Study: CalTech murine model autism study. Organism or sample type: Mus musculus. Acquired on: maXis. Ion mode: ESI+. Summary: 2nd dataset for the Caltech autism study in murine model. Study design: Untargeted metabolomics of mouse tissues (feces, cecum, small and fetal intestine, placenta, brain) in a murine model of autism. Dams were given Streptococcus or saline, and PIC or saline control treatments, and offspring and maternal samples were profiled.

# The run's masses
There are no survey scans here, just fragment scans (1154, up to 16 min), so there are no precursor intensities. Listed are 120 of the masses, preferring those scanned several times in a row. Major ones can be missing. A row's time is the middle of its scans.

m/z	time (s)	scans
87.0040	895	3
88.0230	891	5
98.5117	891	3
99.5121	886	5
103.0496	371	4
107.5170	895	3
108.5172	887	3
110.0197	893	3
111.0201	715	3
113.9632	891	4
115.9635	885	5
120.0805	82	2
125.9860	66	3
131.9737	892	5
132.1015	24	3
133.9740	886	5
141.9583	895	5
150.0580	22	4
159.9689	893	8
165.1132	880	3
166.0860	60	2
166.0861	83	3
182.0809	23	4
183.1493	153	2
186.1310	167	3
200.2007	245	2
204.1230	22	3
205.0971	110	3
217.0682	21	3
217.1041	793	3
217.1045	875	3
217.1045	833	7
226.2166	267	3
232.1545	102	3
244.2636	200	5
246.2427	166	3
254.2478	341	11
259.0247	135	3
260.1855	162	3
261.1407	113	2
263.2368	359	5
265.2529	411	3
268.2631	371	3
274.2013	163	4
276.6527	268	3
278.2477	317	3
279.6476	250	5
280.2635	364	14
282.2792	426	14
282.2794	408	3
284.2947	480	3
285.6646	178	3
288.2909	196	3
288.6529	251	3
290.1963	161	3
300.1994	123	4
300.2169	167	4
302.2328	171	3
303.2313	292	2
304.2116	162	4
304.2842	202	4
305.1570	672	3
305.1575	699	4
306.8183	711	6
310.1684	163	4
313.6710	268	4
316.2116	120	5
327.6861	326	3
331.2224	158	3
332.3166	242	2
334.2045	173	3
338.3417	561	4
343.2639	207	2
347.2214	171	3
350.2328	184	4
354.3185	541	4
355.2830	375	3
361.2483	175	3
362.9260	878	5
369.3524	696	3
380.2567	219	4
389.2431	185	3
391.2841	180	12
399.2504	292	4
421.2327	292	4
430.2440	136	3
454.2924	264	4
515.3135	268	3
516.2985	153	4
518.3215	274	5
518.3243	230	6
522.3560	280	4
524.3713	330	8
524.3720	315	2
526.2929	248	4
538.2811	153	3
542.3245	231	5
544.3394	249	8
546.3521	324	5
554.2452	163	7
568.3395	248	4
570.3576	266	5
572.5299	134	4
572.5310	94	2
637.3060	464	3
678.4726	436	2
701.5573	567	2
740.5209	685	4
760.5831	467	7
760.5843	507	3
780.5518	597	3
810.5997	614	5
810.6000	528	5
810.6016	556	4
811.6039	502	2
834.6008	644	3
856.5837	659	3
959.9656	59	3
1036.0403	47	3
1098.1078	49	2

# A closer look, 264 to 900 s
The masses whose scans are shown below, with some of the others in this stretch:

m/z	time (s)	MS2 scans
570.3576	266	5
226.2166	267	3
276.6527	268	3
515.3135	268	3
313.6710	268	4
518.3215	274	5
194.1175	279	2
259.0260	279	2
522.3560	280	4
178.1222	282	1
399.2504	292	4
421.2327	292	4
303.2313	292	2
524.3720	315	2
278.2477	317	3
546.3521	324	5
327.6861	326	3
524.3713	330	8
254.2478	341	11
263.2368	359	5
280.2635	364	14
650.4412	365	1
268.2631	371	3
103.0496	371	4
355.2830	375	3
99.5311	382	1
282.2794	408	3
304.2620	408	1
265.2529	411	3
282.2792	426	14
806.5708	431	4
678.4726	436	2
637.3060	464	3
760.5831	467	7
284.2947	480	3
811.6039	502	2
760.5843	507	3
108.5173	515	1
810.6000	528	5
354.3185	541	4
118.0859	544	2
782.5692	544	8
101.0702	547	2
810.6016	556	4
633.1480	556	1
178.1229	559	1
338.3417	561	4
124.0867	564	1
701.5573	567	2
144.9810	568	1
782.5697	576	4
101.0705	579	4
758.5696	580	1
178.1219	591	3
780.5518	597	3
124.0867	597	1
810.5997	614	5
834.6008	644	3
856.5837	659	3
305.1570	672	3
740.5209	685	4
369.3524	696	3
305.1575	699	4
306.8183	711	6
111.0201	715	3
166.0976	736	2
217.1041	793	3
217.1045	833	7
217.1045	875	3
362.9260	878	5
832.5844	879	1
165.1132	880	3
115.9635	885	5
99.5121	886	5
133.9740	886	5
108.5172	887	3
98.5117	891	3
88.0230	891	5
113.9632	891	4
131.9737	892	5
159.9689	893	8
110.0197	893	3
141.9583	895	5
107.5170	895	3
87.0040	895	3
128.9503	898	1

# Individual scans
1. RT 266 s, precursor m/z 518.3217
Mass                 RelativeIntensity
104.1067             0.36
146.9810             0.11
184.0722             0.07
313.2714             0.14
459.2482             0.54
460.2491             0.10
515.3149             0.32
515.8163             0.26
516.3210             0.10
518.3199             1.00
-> Probably LPC 16:0, C24H50NO7P, as [M+Na]+. (p = 0.88).
Peak formulas, by exact mass: m/z 104.1067 C5H14NO+ | m/z 146.9810 C2H5NaO4P+ | m/z 313.2714 C19H37O3+ | m/z 459.2482 C21H41NaO7P+ loss of C3H9N | m/z 518.3199 C24H50NNaO7P+ (precursor)

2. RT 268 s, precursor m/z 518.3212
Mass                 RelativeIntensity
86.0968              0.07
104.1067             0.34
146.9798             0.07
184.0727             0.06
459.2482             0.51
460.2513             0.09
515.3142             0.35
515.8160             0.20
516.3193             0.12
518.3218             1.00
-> Probably LPC 16:0, C24H50NO7P, as [M+Na]+. (p = 0.89).
Peak formulas, by exact mass: m/z 86.0968 C5H12N+ | m/z 104.1067 C5H14NO+ | m/z 459.2482 C21H41NaO7P+ loss of C3H9N

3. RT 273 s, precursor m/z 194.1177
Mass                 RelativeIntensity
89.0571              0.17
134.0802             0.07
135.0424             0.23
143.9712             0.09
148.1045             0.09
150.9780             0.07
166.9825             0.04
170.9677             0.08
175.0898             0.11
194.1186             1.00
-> Best ion formula, uncertain: C11H16NO2+.

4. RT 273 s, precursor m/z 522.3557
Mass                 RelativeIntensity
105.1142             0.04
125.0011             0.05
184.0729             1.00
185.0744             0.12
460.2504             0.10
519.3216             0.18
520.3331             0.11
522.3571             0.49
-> The ion is C26H53NO7P+. (p = 0.98). Likely class: Glycerophospholipids. A better scan would help confirm this.
Peak formulas, by exact mass: m/z 184.0729 C5H15NO4P+ | m/z 522.3571 C26H53NO7P+ (precursor)

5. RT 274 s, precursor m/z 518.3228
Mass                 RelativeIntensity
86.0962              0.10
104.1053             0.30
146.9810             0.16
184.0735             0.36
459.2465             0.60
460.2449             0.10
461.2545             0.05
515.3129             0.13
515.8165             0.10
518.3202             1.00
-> Tentatively the lipid LPC 16:0 (C24H50NO7P, [M+Na]+). A better scan would help confirm this. (p = 0.63).
Peak formulas, by exact mass: m/z 86.0962 C5H12N+ | m/z 146.9810 C2H5NaO4P+ | m/z 459.2465 C21H41NaO7P+ loss of C3H9N | m/z 460.2449 C20H40NNaO7P+ loss of C4H10 | m/z 518.3202 C24H50NNaO7P+ (precursor)

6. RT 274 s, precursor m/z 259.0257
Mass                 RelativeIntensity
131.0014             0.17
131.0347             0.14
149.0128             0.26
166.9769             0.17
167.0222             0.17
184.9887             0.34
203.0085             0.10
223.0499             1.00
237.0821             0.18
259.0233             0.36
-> Probably not a sample metabolite as such: iron adduct ion, FeC9H15O5+. A better scan would help confirm this. (p = 0.76)

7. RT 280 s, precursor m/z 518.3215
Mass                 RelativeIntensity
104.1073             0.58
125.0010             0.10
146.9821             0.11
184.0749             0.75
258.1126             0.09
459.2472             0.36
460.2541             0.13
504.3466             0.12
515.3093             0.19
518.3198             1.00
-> Best ion formula, uncertain: C24H50NNaO7P+. (p = 0.74). Likely class: Glycerophospholipids.
Peak formulas, by exact mass: m/z 104.1073 C5H14NO+ | m/z 146.9821 C2H5NaO4P+ | m/z 184.0749 C12H10NO+ | m/z 459.2472 C21H41NaO7P+ loss of C3H9N | m/z 518.3198 C24H50NNaO7P+ (precursor)

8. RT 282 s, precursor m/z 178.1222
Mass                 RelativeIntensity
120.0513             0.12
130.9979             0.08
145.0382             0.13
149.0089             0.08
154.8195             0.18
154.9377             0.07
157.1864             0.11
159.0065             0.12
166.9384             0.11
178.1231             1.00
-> Best ion formula, uncertain: C11H16NO+. A better scan would help confirm this.

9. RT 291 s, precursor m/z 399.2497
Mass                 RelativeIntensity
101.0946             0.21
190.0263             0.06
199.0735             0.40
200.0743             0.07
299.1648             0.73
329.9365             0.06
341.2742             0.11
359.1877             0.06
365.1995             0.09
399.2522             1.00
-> Best ion formula, uncertain: C18H40O7P+.

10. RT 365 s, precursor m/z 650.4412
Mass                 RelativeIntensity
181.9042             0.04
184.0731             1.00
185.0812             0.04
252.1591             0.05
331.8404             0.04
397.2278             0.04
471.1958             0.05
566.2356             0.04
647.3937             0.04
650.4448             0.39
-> Tentatively the lipid PC 25:1;O (C33H64NO9P, [M+H]+). A better scan would help confirm this. (p = 0.69).
Peak formulas, by exact mass: m/z 184.0731 C5H15NO4P+ | m/z 185.0812 C9H13O4+ | m/z 252.1591 C14H22NO3+ | m/z 650.4448 C33H65NO9P+ (precursor)

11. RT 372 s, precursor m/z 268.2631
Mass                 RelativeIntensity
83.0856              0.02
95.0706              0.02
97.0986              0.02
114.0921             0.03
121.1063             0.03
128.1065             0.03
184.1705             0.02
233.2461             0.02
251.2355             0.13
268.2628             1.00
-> The ion is C17H34NO+. (p = 0.90).
Peak formulas, by exact mass: m/z 83.0856 C6H11+ loss of C11H23NO | m/z 114.0921 C6H12NO+ loss of C11H22 | m/z 128.1065 C7H14NO+ loss of C10H20 | m/z 184.1705 C11H22NO+ loss of C6H12 | m/z 251.2355 C17H31O+ loss of NH3 | m/z 268.2628 C17H34NO+ (precursor)

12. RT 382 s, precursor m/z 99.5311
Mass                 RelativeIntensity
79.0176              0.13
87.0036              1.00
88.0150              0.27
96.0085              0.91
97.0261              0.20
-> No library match. Formula: undetermined.

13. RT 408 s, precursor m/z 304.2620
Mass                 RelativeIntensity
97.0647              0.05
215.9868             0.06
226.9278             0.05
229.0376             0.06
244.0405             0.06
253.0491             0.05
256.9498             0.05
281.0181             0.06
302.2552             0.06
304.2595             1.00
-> The ion is C18H35NNaO+. This ion alone may not settle the call.

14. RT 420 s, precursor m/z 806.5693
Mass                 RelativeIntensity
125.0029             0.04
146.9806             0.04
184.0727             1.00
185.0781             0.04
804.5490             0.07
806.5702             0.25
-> C46H81NO8P+; most likely C46H80NO8P as [M+H]+. No structure assigned. (p = 0.98). Likely class: Glycerophospholipids.
Peak formulas, by exact mass: m/z 184.0727 C5H15NO4P+ | m/z 806.5702 C46H81NO8P+ (precursor)

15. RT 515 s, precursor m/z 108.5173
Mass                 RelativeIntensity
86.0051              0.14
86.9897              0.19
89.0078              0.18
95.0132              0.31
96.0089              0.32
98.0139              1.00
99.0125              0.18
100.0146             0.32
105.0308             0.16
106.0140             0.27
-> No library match. Formula: undetermined.

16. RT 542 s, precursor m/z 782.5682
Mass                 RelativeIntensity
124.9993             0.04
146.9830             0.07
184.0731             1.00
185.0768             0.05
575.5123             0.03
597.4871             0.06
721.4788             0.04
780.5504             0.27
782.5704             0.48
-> Best ion formula, uncertain: C44H81NO8P+. (p = 0.70). Likely class: Glycerophospholipids.
Peak formulas, by exact mass: m/z 124.9993 C2H6O4P+ | m/z 146.9830 C4H4O4P+ | m/z 184.0731 C5H15NO4P+ | m/z 782.5704 C44H81NO8P+ (precursor)

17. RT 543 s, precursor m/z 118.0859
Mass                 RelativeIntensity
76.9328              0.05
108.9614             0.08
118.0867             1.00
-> Best ion formula, uncertain: C5H12NO2+. A better scan would help confirm this.

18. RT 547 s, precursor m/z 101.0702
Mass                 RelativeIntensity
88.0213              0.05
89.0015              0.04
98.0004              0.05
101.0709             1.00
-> Best ion formula, uncertain: C4H9N2O+. A better scan would help confirm this.

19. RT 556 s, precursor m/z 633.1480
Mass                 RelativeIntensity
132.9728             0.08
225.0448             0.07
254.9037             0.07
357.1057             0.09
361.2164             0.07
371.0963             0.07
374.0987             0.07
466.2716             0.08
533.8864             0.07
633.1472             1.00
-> Best ion formula, uncertain: C27H30NaO16+. This ion alone may not settle the call.

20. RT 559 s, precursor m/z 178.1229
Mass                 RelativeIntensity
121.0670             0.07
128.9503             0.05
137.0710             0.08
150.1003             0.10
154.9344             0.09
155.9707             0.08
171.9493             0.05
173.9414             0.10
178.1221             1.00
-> The ion is C11H16NO+. A better scan would help confirm this.

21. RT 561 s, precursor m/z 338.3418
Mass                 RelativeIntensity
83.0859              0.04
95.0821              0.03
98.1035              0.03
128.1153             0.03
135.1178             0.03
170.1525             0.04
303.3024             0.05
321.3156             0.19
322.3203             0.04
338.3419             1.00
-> C22H44NO+; most likely C22H43NO as [M+H]+. No structure assigned. (p = 0.74).
Peak formulas, by exact mass: m/z 83.0859 C6H11+ | m/z 135.1178 C10H15+ | m/z 170.1525 C10H20NO+ loss of C12H24 | m/z 303.3024 C22H39+ loss of H2O + NH3 | m/z 321.3156 C22H41O+ loss of NH3 | m/z 338.3419 C22H44NO+ (precursor)

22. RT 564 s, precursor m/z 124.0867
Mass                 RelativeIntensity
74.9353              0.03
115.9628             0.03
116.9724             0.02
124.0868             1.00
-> Best ion formula, uncertain: C6H10N3+.

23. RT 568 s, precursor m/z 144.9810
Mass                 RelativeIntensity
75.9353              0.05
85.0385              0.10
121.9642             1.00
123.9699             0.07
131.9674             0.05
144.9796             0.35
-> Best ion formula, uncertain: C2H7ClO3P+. A better scan would help confirm this. Some main peaks are unassigned, so the spectrum may be mixed.

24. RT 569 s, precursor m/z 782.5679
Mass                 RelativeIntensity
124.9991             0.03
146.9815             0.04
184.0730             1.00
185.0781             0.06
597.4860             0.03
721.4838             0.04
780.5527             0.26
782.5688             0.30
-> Best ion formula, uncertain: C44H81NO8P+. (p = 0.70). Likely class: Glycerophospholipids.
Peak formulas, by exact mass: m/z 184.0730 C5H15NO4P+ | m/z 782.5688 C44H81NO8P+ (precursor)

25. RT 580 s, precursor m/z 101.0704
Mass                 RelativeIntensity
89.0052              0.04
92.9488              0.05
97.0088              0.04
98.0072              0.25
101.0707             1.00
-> Best ion formula, uncertain: C4H9N2O+. A better scan would help confirm this.

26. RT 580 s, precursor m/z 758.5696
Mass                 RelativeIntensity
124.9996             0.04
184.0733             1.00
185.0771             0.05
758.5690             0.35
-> Tentatively the lipid PC 34:2 (C42H80NO8P, [M+H]+). (p = 0.54).
Peak formulas, by exact mass: m/z 184.0733 C5H15NO4P+ | m/z 758.5690 C42H81NO8P+ (precursor)

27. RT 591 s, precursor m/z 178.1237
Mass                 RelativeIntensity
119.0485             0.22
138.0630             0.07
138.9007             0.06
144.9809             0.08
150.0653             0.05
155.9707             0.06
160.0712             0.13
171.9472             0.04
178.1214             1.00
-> Best ion formula, uncertain: C11H16NO+. A better scan would help confirm this.

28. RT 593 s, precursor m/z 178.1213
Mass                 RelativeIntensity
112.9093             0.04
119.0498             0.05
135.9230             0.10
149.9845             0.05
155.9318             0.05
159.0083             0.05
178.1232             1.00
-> The ion is C11H16NO+. A better scan would help confirm this.

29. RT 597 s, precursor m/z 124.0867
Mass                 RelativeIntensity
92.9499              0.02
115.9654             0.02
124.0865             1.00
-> The ion is C6H10N3+. A better scan would help confirm this.

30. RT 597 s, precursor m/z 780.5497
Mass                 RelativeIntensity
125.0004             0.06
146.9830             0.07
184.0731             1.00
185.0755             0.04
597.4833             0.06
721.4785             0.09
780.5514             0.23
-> Best ion formula, uncertain: C42H80NNaO8P+. (p = 0.62). Likely class: Glycerophospholipids.
Peak formulas, by exact mass: m/z 146.9830 C4H4O4P+ | m/z 721.4785 C39H71NaO8P+ loss of C3H9N | m/z 780.5514 C42H80NNaO8P+ (precursor)

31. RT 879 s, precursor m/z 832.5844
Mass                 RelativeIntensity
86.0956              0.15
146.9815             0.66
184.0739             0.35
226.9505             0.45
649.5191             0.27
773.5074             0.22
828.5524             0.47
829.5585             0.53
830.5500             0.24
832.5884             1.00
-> Best ion formula, uncertain: C46H84NNaO8P+.

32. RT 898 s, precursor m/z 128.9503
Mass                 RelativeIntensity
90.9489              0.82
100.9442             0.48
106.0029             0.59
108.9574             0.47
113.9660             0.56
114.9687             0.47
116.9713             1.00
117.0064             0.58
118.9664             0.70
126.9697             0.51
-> Best ion formula, uncertain: C2H3Cl2O2+. Some main peaks are unassigned, so the spectrum may be mixed.

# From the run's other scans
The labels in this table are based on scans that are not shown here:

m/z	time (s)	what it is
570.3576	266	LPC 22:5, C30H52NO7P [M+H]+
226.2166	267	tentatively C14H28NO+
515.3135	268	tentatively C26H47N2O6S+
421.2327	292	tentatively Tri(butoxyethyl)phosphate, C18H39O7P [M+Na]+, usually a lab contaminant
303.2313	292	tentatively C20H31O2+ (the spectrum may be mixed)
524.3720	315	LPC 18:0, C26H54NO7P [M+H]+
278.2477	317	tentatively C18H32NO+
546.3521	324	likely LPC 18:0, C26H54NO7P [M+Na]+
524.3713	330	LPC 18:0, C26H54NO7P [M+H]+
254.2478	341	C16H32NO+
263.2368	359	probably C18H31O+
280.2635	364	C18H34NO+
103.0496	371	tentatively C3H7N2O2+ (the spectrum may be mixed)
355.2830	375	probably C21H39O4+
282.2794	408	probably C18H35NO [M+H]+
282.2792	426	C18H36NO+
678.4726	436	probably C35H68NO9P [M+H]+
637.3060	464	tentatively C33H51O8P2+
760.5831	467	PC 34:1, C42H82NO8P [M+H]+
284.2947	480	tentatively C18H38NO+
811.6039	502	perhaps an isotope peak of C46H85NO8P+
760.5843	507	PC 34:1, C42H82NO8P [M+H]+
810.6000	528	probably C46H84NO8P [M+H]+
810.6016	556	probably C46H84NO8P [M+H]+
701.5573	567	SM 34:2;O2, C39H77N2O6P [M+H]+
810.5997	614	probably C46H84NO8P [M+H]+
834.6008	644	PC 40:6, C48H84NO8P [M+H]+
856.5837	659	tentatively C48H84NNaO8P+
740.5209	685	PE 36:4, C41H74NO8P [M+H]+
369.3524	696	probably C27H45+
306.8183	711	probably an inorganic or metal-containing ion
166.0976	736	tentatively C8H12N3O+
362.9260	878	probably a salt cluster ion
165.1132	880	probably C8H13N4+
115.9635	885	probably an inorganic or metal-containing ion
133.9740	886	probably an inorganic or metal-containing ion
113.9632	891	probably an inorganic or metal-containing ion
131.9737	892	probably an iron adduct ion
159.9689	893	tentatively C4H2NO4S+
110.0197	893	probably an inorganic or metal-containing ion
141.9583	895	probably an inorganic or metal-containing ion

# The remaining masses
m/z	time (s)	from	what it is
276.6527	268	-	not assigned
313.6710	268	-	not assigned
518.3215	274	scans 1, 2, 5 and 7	likely LPC 16:0, C24H50NO7P [M+Na]+
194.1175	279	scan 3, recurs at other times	tentatively C11H16NO2+ (perhaps background, or a peak's tail)
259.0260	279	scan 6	probably an iron adduct ion
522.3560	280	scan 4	probably C26H53NO7P+
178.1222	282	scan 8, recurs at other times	tentatively C11H16NO+ (perhaps background, or a peak's tail)
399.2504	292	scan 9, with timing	probably [M+H]+ of the molecule that gives 421.2327 (tentatively Tri(butoxyethyl)phosphate), usually a lab contaminant
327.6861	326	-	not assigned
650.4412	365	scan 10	tentatively PC 25:1;O, C33H64NO9P [M+H]+
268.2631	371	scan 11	C17H34NO+
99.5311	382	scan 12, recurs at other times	not assigned (perhaps background, or a peak's tail)
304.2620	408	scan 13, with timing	probably [M+Na]+ of the molecule that gives 282.2794 (C18H35NO)
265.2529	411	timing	probably [M+H-NH3]+ of the molecule that gives 282.2794 (C18H35NO)
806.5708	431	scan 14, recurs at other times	probably C46H80NO8P [M+H]+ (perhaps background, or a peak's tail)
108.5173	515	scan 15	not assigned
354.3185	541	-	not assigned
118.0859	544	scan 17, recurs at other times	tentatively C5H12NO2+ (perhaps background, or a peak's tail)
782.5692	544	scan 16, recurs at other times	tentatively C44H81NO8P+ (perhaps background, or a peak's tail)
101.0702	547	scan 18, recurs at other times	tentatively C4H9N2O+ (perhaps background, or a peak's tail)
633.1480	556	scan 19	tentatively C27H30NaO16+
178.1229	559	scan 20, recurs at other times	probably C11H16NO+ (perhaps background, or a peak's tail)
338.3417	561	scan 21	probably C22H43NO [M+H]+
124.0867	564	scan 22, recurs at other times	tentatively C6H10N3+ (perhaps background, or a peak's tail)
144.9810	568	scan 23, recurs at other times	tentatively C2H7ClO3P+ (the spectrum may be mixed) (perhaps background, or a peak's tail)
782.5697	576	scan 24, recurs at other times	tentatively C44H81NO8P+ (perhaps background, or a peak's tail)
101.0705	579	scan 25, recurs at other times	tentatively C4H9N2O+ (perhaps background, or a peak's tail)
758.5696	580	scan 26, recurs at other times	tentatively PC 34:2, C42H80NO8P [M+H]+ (perhaps background, or a peak's tail)
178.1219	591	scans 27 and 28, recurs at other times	tentatively C11H16NO+ (perhaps background, or a peak's tail)
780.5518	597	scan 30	tentatively C42H80NNaO8P+
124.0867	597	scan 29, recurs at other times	probably C6H10N3+ (perhaps background, or a peak's tail)
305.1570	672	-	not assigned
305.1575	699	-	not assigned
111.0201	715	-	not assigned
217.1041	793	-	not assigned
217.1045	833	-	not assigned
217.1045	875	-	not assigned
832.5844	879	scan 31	tentatively C46H84NNaO8P+
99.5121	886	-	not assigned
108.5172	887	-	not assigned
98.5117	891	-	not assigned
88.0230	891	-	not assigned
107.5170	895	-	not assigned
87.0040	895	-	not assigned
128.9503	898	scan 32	tentatively C2H3Cl2O2+ (the spectrum may be mixed)

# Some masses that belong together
- At 292 s, 2 masses probably come from one molecule, tentatively Tri(butoxyethyl)phosphate (C18H39O7P), usually a lab contaminant: 421.2327 [M+Na]+ and 399.2504 [M+H]+.
- At 408 s, 3 masses probably come from one molecule, C18H35NO: 282.2794 [M+H]+, 304.2620 [M+Na]+ and 265.2529 [M+H-NH3]+.